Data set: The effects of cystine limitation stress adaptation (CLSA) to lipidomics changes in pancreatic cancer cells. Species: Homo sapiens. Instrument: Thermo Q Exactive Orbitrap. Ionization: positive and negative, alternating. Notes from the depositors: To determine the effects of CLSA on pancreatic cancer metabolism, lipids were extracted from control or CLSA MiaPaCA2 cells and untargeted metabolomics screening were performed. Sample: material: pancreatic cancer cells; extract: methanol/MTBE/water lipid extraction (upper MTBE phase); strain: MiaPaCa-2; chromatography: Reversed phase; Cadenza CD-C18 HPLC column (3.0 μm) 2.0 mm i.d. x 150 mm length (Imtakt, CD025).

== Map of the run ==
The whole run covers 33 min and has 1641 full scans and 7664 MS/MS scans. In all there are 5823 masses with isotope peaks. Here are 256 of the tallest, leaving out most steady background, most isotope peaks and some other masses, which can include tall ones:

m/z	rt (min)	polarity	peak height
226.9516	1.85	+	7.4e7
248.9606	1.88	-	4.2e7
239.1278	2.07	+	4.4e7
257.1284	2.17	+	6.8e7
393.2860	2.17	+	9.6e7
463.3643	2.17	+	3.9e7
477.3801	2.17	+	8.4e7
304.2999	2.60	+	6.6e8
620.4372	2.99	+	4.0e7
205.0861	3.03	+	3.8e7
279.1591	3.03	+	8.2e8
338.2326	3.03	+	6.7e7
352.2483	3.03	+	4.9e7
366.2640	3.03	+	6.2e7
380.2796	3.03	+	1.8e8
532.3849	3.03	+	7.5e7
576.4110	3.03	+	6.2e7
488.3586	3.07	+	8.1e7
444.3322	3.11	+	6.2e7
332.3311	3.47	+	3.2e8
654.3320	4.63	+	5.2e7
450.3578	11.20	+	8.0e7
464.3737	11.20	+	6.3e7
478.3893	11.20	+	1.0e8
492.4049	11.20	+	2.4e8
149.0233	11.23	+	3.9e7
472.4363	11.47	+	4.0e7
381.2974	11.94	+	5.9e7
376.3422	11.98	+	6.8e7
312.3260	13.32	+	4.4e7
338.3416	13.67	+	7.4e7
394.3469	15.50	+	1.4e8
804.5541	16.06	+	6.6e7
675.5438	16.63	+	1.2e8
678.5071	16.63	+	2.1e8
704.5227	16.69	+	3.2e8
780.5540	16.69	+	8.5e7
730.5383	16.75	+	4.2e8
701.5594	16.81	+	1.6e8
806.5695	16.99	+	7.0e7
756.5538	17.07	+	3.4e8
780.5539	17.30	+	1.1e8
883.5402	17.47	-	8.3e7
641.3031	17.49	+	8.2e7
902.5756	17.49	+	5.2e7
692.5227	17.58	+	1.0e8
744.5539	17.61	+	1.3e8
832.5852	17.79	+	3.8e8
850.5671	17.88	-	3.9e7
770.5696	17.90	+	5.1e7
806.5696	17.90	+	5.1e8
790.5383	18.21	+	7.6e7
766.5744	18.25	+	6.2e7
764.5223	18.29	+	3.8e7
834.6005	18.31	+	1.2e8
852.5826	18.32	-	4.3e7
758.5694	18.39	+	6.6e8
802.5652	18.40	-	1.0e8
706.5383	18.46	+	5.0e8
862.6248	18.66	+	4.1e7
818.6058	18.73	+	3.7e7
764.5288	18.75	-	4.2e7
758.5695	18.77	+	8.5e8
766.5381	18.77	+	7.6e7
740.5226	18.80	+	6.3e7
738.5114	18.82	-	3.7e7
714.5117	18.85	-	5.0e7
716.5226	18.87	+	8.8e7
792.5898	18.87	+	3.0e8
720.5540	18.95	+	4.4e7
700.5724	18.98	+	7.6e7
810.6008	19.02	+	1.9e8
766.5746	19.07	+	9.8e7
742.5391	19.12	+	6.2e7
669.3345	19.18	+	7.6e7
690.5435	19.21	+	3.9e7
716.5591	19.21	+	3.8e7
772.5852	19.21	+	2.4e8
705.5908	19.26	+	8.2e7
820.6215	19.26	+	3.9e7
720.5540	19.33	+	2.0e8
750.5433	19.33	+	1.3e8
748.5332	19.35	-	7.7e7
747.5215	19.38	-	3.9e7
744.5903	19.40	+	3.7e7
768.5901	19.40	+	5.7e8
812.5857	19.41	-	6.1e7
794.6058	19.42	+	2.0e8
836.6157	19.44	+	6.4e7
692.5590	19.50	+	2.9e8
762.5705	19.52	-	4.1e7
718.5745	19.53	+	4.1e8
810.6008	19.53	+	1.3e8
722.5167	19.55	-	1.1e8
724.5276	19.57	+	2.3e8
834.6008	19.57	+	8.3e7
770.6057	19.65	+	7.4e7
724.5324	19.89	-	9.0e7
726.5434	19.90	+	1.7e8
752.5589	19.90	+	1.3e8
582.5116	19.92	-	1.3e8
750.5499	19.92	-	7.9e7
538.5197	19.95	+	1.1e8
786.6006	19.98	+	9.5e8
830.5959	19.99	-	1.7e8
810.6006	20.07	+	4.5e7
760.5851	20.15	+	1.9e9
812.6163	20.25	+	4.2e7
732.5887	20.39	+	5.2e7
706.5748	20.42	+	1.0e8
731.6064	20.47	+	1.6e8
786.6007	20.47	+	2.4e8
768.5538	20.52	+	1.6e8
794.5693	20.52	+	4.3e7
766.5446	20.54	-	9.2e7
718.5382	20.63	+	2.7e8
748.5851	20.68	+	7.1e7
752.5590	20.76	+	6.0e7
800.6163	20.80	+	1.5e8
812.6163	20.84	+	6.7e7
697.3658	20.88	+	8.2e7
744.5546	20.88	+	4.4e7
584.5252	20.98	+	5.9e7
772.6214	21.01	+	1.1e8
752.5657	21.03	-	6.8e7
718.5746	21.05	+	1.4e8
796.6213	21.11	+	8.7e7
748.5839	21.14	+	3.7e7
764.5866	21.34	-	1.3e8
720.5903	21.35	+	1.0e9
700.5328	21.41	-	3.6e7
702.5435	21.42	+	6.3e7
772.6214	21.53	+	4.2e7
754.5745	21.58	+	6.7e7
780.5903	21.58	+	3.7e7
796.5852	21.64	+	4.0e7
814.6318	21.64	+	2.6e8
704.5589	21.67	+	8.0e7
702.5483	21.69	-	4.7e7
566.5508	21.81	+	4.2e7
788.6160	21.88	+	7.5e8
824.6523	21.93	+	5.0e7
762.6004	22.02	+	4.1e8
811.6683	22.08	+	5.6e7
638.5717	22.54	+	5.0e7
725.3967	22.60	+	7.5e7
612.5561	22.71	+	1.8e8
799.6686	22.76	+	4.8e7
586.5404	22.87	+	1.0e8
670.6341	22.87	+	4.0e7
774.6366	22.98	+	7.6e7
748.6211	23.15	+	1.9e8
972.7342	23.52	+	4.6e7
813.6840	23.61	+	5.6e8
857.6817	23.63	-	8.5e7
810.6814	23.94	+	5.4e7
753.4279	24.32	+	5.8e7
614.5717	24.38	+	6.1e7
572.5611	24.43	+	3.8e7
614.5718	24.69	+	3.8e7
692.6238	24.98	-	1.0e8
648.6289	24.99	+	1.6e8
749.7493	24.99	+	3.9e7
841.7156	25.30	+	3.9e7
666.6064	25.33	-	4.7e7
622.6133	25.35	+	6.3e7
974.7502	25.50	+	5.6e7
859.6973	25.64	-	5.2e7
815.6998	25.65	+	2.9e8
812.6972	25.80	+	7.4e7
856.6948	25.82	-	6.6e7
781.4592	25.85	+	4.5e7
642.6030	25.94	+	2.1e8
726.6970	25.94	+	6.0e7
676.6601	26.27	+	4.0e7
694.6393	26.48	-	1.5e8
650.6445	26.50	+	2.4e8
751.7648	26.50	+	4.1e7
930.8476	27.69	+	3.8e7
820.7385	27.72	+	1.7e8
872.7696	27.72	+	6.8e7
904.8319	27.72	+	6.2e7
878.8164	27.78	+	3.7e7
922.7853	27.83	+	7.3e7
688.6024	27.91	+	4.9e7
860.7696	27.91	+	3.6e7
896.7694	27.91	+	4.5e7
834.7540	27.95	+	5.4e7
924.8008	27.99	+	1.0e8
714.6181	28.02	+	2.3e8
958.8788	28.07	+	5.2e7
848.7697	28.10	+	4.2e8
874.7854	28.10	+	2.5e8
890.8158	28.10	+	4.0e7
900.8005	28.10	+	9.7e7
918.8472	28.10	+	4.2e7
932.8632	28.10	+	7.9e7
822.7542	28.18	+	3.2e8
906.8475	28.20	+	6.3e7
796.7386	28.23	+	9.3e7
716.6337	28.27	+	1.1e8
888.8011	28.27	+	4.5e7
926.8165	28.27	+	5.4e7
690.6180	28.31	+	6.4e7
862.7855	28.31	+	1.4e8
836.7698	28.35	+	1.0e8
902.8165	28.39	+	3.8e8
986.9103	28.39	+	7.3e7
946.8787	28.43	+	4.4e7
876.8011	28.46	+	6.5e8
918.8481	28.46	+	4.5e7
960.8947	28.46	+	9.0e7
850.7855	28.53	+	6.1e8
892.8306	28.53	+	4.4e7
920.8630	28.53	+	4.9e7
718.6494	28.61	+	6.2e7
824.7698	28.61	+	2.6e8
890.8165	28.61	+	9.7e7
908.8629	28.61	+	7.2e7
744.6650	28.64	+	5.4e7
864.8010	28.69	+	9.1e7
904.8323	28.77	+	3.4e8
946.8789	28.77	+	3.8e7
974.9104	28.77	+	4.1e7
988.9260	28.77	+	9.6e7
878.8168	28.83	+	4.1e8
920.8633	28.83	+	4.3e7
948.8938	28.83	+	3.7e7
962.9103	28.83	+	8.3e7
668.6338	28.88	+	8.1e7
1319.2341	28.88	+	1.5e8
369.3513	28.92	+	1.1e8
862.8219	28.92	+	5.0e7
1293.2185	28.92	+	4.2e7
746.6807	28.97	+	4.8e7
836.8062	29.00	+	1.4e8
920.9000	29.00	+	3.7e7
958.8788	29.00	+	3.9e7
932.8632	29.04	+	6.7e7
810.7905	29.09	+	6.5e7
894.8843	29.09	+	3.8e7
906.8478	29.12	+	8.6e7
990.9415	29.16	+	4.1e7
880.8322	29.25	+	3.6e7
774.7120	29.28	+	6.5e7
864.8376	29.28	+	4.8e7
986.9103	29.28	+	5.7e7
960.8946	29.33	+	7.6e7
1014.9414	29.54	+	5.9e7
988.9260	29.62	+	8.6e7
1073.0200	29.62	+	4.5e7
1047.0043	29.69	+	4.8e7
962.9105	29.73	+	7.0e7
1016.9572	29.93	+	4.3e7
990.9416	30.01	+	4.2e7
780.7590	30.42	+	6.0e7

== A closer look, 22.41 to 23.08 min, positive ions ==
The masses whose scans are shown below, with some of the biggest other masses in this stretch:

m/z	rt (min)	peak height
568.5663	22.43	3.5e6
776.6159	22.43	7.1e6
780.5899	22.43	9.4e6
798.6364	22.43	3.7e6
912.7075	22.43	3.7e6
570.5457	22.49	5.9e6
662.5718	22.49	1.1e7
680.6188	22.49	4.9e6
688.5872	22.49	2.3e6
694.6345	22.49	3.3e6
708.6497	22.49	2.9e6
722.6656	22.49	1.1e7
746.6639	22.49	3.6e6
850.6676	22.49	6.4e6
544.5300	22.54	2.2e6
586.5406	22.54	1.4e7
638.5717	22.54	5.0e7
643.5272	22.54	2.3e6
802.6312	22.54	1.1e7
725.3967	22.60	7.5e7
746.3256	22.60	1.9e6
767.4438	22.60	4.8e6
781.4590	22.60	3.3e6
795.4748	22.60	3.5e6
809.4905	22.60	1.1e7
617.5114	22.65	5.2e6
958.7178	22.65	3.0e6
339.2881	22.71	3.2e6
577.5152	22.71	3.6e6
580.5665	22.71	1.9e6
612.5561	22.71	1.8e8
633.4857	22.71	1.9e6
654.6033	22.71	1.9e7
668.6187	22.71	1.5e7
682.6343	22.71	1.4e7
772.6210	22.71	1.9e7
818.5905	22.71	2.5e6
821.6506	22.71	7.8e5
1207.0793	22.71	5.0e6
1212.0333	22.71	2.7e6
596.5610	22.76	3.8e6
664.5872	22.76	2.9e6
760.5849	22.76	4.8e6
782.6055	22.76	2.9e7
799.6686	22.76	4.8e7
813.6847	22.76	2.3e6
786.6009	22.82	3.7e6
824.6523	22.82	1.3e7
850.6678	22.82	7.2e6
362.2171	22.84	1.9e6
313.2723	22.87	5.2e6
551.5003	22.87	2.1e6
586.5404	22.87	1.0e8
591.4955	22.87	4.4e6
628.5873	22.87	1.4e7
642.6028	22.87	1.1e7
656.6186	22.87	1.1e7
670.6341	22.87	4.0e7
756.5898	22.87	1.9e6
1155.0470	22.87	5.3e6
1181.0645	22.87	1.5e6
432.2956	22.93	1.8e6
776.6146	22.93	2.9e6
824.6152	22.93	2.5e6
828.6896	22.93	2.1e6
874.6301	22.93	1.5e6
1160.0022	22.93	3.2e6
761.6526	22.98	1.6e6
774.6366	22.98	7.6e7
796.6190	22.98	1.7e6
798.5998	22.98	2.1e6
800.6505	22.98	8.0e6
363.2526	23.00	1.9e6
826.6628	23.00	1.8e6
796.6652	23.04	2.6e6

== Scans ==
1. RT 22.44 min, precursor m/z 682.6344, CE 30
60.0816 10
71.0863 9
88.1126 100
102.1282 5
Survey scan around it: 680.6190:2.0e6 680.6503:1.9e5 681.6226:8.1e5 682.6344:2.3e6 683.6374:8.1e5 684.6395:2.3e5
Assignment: Ion formula probably C42H84NO5+. (p = 0.83).
Peak assignments:
- 71.0863 C5H11+

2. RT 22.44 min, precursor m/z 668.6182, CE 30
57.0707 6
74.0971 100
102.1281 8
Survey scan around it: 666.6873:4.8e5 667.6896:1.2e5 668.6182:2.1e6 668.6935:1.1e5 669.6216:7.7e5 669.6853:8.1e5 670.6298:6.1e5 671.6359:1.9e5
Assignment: Ion formula probably C41H82NO5+. (p = 0.80).
Peak assignments:
- 102.1281 C6H16N+
- 74.0971 C4H12N+
- 57.0707 C4H9+

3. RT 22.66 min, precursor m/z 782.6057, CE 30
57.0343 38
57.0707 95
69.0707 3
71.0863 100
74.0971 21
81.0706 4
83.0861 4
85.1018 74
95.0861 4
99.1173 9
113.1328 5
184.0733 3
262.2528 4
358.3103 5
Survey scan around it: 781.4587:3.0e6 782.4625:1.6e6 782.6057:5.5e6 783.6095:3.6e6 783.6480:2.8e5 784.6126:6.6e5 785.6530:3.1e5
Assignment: Ion formula probably C45H85NO7P+. (p = 0.78).
Peak assignments:
- 358.3103 C24H40NO+
- 113.1328 C8H17+
- 99.1173 C7H15+
- 95.0861 C7H11+
- 85.1018 C6H13+
- 81.0706 C6H9+
- 74.0971 C4H12N+
- 71.0863 C5H11+
- 57.0707 C4H9+
- 57.0343 C3H5O+

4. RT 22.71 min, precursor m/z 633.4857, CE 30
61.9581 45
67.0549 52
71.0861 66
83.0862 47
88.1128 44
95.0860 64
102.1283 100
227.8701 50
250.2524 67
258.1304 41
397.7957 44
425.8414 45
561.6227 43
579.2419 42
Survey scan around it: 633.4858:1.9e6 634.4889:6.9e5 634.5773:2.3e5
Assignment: The ion is C37H70KO5+. This ion alone may not settle the call. Some main peaks are unassigned, so the spectrum may be mixed.

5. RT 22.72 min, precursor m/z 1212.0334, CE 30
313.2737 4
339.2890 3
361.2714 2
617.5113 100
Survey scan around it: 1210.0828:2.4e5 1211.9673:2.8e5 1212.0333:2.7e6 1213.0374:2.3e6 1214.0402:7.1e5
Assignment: Elutes with scan 4, and the two masses fit one molecule, C37H70O5, as [M+K]+ there and [2M+Na]+ here. So this ion is probably C74H140NaO10+.

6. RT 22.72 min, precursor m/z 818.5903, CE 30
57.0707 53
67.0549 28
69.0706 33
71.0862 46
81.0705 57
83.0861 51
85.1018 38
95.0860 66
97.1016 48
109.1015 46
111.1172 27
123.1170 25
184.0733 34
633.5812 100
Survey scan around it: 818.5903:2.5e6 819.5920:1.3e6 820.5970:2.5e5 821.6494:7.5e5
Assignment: Level 3: PS 38:1 | C44H84NO10P | [M+H]+. Only the total of carbons and double bonds is known.
Peak assignments:
- 633.5812 C41H77O4+
- 123.1170 C9H15+
- 111.1172 C8H15+
- 109.1015 C8H13+
- 97.1016 C7H13+
- 95.0860 C7H11+
- 85.1018 C6H13+
- 83.0861 C6H11+
- 81.0705 C6H9+
- 71.0862 C5H11+
- 69.0706 C5H9+
- 67.0549 C5H7+
- 57.0707 C4H9+

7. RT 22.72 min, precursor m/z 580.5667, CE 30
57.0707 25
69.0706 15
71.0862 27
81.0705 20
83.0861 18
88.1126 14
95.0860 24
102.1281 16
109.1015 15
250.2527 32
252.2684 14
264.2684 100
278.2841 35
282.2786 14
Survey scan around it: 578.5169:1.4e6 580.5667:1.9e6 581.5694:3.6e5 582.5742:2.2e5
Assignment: [M+H]+ of Cer 37:1;O2, C37H73NO3 (rule-based lipid annotation).
Peak assignments:
- 282.2786 C18H36NO+
- 278.2841 C19H36N+
- 264.2684 C18H34N+
- 252.2684 C17H34N+
- 250.2527 C17H32N+
- 109.1015 C8H13+
- 102.1281 C6H16N+
- 95.0860 C7H11+
- 88.1126 C5H14N+
- 83.0861 C6H11+
- 81.0705 C6H9+
- 71.0862 C5H11+
- 69.0706 C5H9+
- 57.0707 C4H9+

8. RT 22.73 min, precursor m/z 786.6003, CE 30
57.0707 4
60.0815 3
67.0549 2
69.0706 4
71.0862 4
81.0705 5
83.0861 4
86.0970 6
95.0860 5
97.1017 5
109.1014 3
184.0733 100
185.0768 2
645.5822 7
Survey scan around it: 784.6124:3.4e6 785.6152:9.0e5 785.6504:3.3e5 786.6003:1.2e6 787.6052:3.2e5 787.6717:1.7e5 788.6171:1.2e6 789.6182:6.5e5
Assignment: The ion is C44H85NO8P+. (p = 1.00).
Peak assignments:
- 645.5822 C42H77O4+
- 184.0733 C5H15NO4P+
- 97.1017 C7H13+
- 95.0860 C7H11+
- 86.0970 C5H12N+
- 83.0861 C6H11+
- 81.0705 C6H9+
- 71.0862 C5H11+
- 69.0706 C5H9+

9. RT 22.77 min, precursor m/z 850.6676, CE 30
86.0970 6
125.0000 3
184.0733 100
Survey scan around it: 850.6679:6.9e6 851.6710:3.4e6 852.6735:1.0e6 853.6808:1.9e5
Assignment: ether phosphatidylcholine; PC O-42:5; C50H92NO7P; [M+H]+. Sum composition; the individual chains are not resolved.
Peak assignments:
- 184.0733 C5H15NO4P+
- 86.0970 C5H12N+

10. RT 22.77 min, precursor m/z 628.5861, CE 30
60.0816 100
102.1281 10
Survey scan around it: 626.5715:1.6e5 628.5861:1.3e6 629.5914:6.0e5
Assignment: Ion formula probably C38H78NO5+. (p = 0.76).
Peak assignments:
- 102.1281 C6H16N+
- 60.0816 C3H10N+

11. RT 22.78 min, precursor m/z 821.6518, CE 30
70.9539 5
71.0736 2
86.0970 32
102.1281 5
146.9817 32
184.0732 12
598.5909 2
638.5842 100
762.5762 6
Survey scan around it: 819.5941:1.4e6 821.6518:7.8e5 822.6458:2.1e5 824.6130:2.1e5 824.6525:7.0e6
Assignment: Likely formula C46H91N2O6P ([M+Na]+, ion C46H91N2NaO6P+). (p = 0.96).
Peak assignments:
- 762.5762 C43H82NNaO6P+ (C3H9N lost)
- 638.5842 C41H77NNaO2+
- 146.9817 C2H5NaO4P+
- 102.1281 C6H16N+
- 86.0970 C5H12N+

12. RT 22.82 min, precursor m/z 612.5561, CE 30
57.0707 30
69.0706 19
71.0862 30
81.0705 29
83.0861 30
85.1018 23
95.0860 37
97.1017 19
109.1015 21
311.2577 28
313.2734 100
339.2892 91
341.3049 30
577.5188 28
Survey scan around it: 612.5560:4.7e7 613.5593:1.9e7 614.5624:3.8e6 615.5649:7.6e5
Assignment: Elutes with scan 4, and together they fit one molecule, C37H70O5, as [M+K]+ there and [M+NH4]+ here. Fragments are those of a diacylglycerol. Mass fits DG 16:0_18:1, C37H70O5, as [M+NH4]+. Chain lengths come from the fragments; sn-positions and double-bond positions are open.
Peak assignments:
- 577.5188 C37H69O4+ (H2O + NH3 lost)
- 341.3049 C21H41O3+
- 339.2892 C21H39O3+
- 313.2734 C19H37O3+
- 311.2577 C19H35O3+
- 109.1015 C8H13+
- 97.1017 C7H13+
- 95.0860 C7H11+
- 85.1018 C6H13+
- 83.0861 C6H11+
- 81.0705 C6H9+
- 71.0862 C5H11+
- 69.0706 C5H9+
- 57.0707 C4H9+

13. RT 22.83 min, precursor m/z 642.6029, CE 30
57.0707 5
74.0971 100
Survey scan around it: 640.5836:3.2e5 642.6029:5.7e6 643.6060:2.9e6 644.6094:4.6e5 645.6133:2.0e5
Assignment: The ion is C39H80NO5+. (p = 0.94).
Peak assignments:
- 57.0707 C4H9+

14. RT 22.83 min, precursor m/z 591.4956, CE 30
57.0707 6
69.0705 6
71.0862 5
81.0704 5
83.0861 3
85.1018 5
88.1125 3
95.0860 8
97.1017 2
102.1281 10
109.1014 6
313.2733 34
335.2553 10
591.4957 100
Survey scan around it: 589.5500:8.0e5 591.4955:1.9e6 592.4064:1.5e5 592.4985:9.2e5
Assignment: Likely formula C35H68O5 ([M+Na]+, ion C35H68NaO5+). (p = 0.98). Likely class: Glycerolipids.
Peak assignments:
- 591.4957 C35H68NaO5+ precursor
- 335.2553 C19H36NaO3+
- 313.2733 C19H37O3+
- 109.1014 C8H13+
- 97.1017 C7H13+
- 95.0860 C7H11+
- 85.1018 C6H13+
- 83.0861 C6H11+
- 81.0704 C6H9+
- 71.0862 C5H11+
- 69.0705 C5H9+
- 57.0707 C4H9+

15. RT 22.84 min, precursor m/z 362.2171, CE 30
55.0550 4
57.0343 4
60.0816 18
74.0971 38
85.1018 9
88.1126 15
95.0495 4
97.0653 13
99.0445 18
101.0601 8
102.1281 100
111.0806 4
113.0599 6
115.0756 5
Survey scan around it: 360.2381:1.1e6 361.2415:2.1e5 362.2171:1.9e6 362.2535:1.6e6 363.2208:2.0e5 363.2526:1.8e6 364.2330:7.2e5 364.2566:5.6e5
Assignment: Ion formula probably C17H32NO7+. (p = 0.88).
Peak assignments:
- 115.0756 C6H11O2+
- 113.0599 C6H9O2+
- 111.0806 C7H11O+
- 101.0601 C5H9O2+
- 99.0445 C5H7O2+
- 97.0653 C6H9O+
- 85.1018 C6H13+
- 55.0550 C4H7+

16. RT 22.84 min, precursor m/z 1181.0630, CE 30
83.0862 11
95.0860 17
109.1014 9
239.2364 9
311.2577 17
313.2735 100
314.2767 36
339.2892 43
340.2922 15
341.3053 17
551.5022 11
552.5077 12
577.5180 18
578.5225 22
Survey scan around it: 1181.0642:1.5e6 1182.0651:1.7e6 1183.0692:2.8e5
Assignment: By mass alone: 109.1014 C8H13+, 95.0860 C7H11+, 83.0862 C6H11+.

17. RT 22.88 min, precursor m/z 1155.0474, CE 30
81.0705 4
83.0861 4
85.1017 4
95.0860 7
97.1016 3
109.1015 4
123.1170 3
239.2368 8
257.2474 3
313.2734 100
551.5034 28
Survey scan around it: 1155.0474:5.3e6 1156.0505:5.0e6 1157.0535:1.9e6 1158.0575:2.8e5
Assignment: Comes out with scan 14, and the two masses fit one molecule, C35H68O5, as [M+Na]+ there and [2M+NH4]+ here. The ion is then C70H140NO10+.
Peak assignments:
- 313.2734 C19H37O3+
- 239.2368 C16H31O+
- 109.1015 C8H13+
- 95.0860 C7H11+

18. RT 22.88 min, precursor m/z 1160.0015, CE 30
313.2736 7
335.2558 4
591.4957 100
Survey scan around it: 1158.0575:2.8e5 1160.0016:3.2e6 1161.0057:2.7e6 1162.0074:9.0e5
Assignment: Comes out with scan 14, and together they fit one molecule, C35H68O5, as [M+Na]+ there and [2M+Na]+ here. That would make the ion C70H136NaO10+.

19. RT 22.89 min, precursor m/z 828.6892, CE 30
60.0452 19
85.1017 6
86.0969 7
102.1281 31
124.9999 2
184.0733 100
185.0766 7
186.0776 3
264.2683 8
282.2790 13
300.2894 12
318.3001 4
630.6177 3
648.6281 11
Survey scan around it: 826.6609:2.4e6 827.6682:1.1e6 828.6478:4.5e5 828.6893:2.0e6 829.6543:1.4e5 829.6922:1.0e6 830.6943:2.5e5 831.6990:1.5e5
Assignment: Level 3: PC O-40:2 | C48H94NO7P | [M+H]+. Only the total of carbons and double bonds is known.
Peak assignments:
- 648.6281 C42H82NO3+
- 300.2894 C18H38NO2+
- 282.2790 C18H36NO+
- 264.2683 C18H34N+
- 184.0733 C5H15NO4P+
- 102.1281 C6H16N+
- 86.0969 C5H12N+
- 85.1017 C6H13+
- 60.0452 C2H6NO+

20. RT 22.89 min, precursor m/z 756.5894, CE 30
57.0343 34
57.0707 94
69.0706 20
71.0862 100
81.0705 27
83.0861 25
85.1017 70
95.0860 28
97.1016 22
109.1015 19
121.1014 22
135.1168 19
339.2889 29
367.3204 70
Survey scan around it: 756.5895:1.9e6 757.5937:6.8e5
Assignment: Probably PE O-38:3, C43H82NO7P, as [M+H]+. (p = 0.79).
Peak assignments:
- 367.3204 C23H43O3+
- 339.2889 C21H39O3+
- 135.1168 C10H15+
- 121.1014 C9H13+
- 109.1015 C8H13+
- 97.1016 C7H13+
- 95.0860 C7H11+
- 85.1017 C6H13+
- 83.0861 C6H11+
- 81.0705 C6H9+
- 71.0862 C5H11+
- 69.0706 C5H9+
- 57.0707 C4H9+
- 57.0343 C3H5O+

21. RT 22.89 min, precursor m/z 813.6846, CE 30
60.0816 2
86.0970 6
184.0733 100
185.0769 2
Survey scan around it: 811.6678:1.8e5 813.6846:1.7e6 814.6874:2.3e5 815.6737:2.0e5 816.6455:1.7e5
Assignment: [M+H]+ of SM 42:2;O2, C47H93N2O6P (rule-based lipid annotation).
Peak assignments:
- 184.0733 C5H15NO4P+
- 86.0970 C5H12N+

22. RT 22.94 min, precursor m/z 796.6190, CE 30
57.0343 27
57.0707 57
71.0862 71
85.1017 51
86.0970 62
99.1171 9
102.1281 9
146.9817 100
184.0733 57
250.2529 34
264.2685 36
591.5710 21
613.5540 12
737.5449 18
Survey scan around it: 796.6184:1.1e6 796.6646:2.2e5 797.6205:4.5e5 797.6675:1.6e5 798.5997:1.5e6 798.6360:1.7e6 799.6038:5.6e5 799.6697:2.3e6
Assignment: Probably PC O-36:1, C44H88NO7P, as [M+Na]+. This ion alone may not settle the call. (p = 0.76).
Peak assignments:
- 737.5449 C41H79NaO7P+ (C3H9N lost)
- 264.2685 C18H34N+
- 250.2529 C17H32N+
- 146.9817 C2H5NaO4P+
- 102.1281 C6H16N+
- 99.1171 C7H15+
- 86.0970 C5H12N+
- 85.1017 C6H13+
- 71.0862 C5H11+
- 57.0707 C4H9+
- 57.0343 C3H5O+

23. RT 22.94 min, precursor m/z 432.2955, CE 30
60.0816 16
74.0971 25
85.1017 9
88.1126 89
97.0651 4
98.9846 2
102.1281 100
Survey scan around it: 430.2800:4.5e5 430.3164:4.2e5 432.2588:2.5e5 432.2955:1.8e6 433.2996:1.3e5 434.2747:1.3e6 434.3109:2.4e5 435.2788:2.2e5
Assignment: Ion formula probably C22H42NO7+. (p = 0.50).
Peak assignments:
- 85.1017 C6H13+

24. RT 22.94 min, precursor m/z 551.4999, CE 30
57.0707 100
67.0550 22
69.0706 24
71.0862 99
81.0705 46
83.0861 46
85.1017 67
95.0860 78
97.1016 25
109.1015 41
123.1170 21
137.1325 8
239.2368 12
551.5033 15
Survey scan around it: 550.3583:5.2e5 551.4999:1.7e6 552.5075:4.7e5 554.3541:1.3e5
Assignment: Ion formula probably C35H67O4+.
Peak assignments:
- 551.5033 C35H67O4+ precursor
- 239.2368 C16H31O+
- 137.1325 C10H17+
- 123.1170 C9H15+
- 109.1015 C8H13+
- 97.1016 C7H13+
- 95.0860 C7H11+
- 85.1017 C6H13+
- 83.0861 C6H11+
- 81.0705 C6H9+
- 71.0862 C5H11+
- 69.0706 C5H9+
- 67.0550 C5H7+
- 57.0707 C4H9+

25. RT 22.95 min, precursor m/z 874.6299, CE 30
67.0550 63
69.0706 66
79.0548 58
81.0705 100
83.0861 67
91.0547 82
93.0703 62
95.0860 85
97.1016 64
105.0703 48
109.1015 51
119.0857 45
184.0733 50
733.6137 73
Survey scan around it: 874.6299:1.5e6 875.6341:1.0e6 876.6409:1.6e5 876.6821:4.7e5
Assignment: The ion is C51H89NO8P+. (p = 0.97).
Peak assignments:
- 733.6137 C49H81O4+
- 184.0733 C5H15NO4P+
- 119.0857 C9H11+
- 109.1015 C8H13+
- 105.0703 C8H9+
- 97.1016 C7H13+
- 95.0860 C7H11+
- 93.0703 C7H9+
- 91.0547 C7H7+
- 83.0861 C6H11+
- 81.0705 C6H9+
- 79.0548 C6H7+
- 69.0706 C5H9+
- 67.0550 C5H7+

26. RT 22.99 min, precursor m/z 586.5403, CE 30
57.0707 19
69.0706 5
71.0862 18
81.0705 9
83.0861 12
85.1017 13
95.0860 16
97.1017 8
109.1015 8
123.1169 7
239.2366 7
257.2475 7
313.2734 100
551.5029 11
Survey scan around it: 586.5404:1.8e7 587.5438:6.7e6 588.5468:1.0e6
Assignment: Comes out with scan 14, and the two masses fit one molecule, C35H68O5, as [M+Na]+ there and [M+NH4]+ here. Lipid: DG 16:0_16:0 (C35H68O5, [M+NH4]+).
Peak assignments:
- 551.5029 C35H67O4+ (H2O + NH3 lost)
- 313.2734 C19H37O3+
- 257.2475 C16H33O2+
- 239.2366 C16H31O+
- 123.1169 C9H15+
- 109.1015 C8H13+
- 97.1017 C7H13+
- 95.0860 C7H11+
- 85.1017 C6H13+
- 83.0861 C6H11+
- 81.0705 C6H9+
- 71.0862 C5H11+
- 69.0706 C5H9+
- 57.0707 C4H9+

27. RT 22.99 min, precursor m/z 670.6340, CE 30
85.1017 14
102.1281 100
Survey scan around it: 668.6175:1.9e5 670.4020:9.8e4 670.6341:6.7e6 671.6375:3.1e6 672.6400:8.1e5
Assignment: Ion formula probably C41H84NO5+. (p = 0.72).
Peak assignments:
- 85.1017 C6H13+

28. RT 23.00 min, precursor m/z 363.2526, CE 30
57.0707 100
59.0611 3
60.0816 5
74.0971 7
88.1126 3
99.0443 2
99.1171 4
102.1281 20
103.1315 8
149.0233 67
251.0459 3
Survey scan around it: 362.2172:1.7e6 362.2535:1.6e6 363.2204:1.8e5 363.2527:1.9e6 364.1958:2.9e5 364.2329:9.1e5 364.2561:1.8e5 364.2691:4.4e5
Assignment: [M+H]+ of C22H34O4; a weak lead is Diheptyl phthalate, CCCCCCCOC(=O)c1ccccc1C(=O)OCCCCCCC or something close to it. (p = 0.63).
Peak assignments:
- 149.0233 C8H5O3+
- 57.0707 C4H9+

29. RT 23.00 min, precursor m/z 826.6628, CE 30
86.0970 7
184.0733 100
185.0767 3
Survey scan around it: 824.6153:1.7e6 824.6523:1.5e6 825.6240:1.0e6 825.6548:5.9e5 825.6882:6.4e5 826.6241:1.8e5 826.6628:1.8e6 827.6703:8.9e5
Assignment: Likely formula C48H92NO7P ([M+H]+, ion C48H93NO7P+). (p = 0.89).
Peak assignments:
- 184.0733 C5H15NO4P+
- 86.0970 C5H12N+

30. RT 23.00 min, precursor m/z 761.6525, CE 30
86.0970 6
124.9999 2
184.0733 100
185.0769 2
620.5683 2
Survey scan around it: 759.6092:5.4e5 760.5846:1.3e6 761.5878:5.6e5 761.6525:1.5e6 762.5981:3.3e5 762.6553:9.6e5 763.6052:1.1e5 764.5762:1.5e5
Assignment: SM 38:0;O2, C43H89N2O6P, [M+H]+; sphingomyelin by its class-specific fragments. Sum composition; the individual chains are not resolved.
Peak assignments:
- 184.0733 C5H15NO4P+
- 86.0970 C5H12N+

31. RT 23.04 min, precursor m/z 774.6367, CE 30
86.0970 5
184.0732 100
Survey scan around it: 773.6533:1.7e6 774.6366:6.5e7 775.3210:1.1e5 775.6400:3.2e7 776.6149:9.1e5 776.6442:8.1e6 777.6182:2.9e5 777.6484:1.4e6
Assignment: Elutes with scan 22, and the two masses fit one molecule, C44H88NO7P, as [M+Na]+ there and [M+H]+ here. ether phosphatidylcholine; PC O-36:1; C44H88NO7P; [M+H]+.
Peak assignments:
- 184.0732 C5H15NO4P+
- 86.0970 C5H12N+

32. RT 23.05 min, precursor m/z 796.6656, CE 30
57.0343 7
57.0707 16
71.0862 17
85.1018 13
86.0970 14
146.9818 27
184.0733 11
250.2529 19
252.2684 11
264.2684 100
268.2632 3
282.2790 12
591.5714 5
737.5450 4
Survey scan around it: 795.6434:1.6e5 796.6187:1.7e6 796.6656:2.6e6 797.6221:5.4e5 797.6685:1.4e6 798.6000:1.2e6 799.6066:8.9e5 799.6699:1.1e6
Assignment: Lipid: HexCer 18:1;O2/23:1 (C47H89NO8, [M+H]+).
Peak assignments:
- 591.5714 C39H75O3+
- 282.2790 C18H36NO+
- 264.2684 C18H34N+
- 252.2684 C17H34N+
- 250.2529 C17H32N+
- 85.1018 C6H13+
- 71.0862 C5H11+
- 57.0707 C4H9+
- 57.0343 C3H5O+

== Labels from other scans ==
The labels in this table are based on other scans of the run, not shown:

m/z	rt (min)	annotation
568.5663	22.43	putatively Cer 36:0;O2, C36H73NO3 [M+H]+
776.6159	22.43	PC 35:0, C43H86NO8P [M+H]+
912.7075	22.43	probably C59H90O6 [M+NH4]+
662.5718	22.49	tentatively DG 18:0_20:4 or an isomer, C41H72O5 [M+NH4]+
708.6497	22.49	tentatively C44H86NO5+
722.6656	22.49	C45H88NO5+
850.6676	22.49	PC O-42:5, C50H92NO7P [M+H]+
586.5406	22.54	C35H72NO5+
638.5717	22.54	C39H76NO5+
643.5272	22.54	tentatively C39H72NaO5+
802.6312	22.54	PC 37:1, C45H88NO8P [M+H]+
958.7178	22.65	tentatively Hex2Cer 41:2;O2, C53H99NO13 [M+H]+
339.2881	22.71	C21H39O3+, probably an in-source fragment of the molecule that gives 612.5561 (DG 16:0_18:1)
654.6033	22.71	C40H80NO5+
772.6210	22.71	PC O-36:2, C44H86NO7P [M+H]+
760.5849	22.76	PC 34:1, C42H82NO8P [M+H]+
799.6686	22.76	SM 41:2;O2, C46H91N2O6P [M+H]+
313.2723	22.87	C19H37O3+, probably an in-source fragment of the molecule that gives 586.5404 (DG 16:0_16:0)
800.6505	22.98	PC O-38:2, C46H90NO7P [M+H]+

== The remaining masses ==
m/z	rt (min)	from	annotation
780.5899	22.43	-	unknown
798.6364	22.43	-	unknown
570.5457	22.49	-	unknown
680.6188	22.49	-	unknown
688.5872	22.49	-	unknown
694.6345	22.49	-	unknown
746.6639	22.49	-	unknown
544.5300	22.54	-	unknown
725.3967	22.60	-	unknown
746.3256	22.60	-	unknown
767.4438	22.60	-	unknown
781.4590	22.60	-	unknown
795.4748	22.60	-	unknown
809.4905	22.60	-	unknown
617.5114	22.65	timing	probably [M+Na]+ of the molecule that gives 612.5561 (DG 16:0_18:1)
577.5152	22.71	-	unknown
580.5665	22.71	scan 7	Cer 37:1;O2, C37H73NO3 [M+H]+
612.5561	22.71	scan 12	DG 16:0_18:1, C37H70O5 [M+NH4]+
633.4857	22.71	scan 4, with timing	probably [M+K]+ of the molecule that gives 612.5561 (DG 16:0_18:1)
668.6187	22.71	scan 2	tentatively C41H82NO5+
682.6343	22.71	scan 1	tentatively C42H84NO5+
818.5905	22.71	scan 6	PS 38:1, C44H84NO10P [M+H]+
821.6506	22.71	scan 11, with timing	probably [M+Na]+ of the molecule that gives 799.6686 (SM 41:2;O2)
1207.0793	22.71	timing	probably [2M+NH4]+ of the molecule that gives 612.5561 (DG 16:0_18:1)
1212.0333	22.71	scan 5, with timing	probably [2M+Na]+ of the molecule that gives 612.5561 (DG 16:0_18:1)
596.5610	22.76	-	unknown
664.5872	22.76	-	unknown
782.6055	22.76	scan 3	tentatively C45H85NO7P+
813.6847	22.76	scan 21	SM 42:2;O2, C47H93N2O6P [M+H]+
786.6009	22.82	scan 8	C44H85NO8P+
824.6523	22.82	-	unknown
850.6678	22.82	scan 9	PC O-42:5, C50H92NO7P [M+H]+
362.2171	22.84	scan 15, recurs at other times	tentatively C17H32NO7+ (perhaps background, or a peak's tail)
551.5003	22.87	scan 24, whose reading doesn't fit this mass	unknown
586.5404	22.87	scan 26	DG 16:0_16:0, C35H68O5 [M+NH4]+
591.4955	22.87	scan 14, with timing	probably [M+Na]+ of the molecule that gives 586.5404 (DG 16:0_16:0)
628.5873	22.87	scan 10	tentatively C38H78NO5+
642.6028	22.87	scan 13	C39H80NO5+
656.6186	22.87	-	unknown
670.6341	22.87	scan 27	tentatively C41H84NO5+
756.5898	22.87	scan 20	likely PE O-38:3, C43H82NO7P [M+H]+
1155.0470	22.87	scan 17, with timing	probably [2M+NH4]+ of the molecule that gives 586.5404 (DG 16:0_16:0)
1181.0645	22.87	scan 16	unknown
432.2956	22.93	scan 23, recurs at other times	tentatively C22H42NO7+ (perhaps background, or a peak's tail)
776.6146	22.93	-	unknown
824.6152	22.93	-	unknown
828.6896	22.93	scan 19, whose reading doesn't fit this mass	unknown
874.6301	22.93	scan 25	C51H89NO8P+
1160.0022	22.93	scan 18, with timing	probably [2M+Na]+ of the molecule that gives 586.5404 (DG 16:0_16:0)
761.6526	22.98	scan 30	SM 38:0;O2, C43H89N2O6P [M+H]+
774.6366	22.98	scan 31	PC O-36:1, C44H88NO7P [M+H]+
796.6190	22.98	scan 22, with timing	probably [M+Na]+ of the molecule that gives 774.6366 (PC O-36:1)
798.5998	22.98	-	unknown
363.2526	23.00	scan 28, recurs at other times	tentatively Diheptyl phthalate or an isomer, C22H34O4 [M+H]+, usually a lab contaminant (perhaps background, or a peak's tail)
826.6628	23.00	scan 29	probably C48H92NO7P [M+H]+
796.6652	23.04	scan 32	HexCer 18:1;O2/23:1, C47H89NO8 [M+H]+

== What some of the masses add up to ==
- At 22.71 min, 6 masses probably come from one molecule, DG 16:0_18:1 (C37H70O5): 612.5561 [M+NH4]+, 617.5114 [M+Na]+, 633.4857 [M+K]+, 1212.0333 [2M+Na]+, 1207.0793 [2M+NH4]+ and 339.2881 fragment.
- At 22.76 min, 2 masses probably come from one molecule, SM 41:2;O2 (C46H91N2O6P): 799.6686 [M+H]+ and 821.6506 [M+Na]+.
- At 22.87 min, 5 masses probably come from one molecule, DG 16:0_16:0 (C35H68O5): 586.5404 [M+NH4]+, 591.4955 [M+Na]+, 1160.0022 [2M+Na]+, 1155.0470 [2M+NH4]+ and 313.2723 fragment.
- At 22.98 min, 2 masses probably come from one molecule, PC O-36:1 (C44H88NO7P): 774.6366 [M+H]+ and 796.6190 [M+Na]+.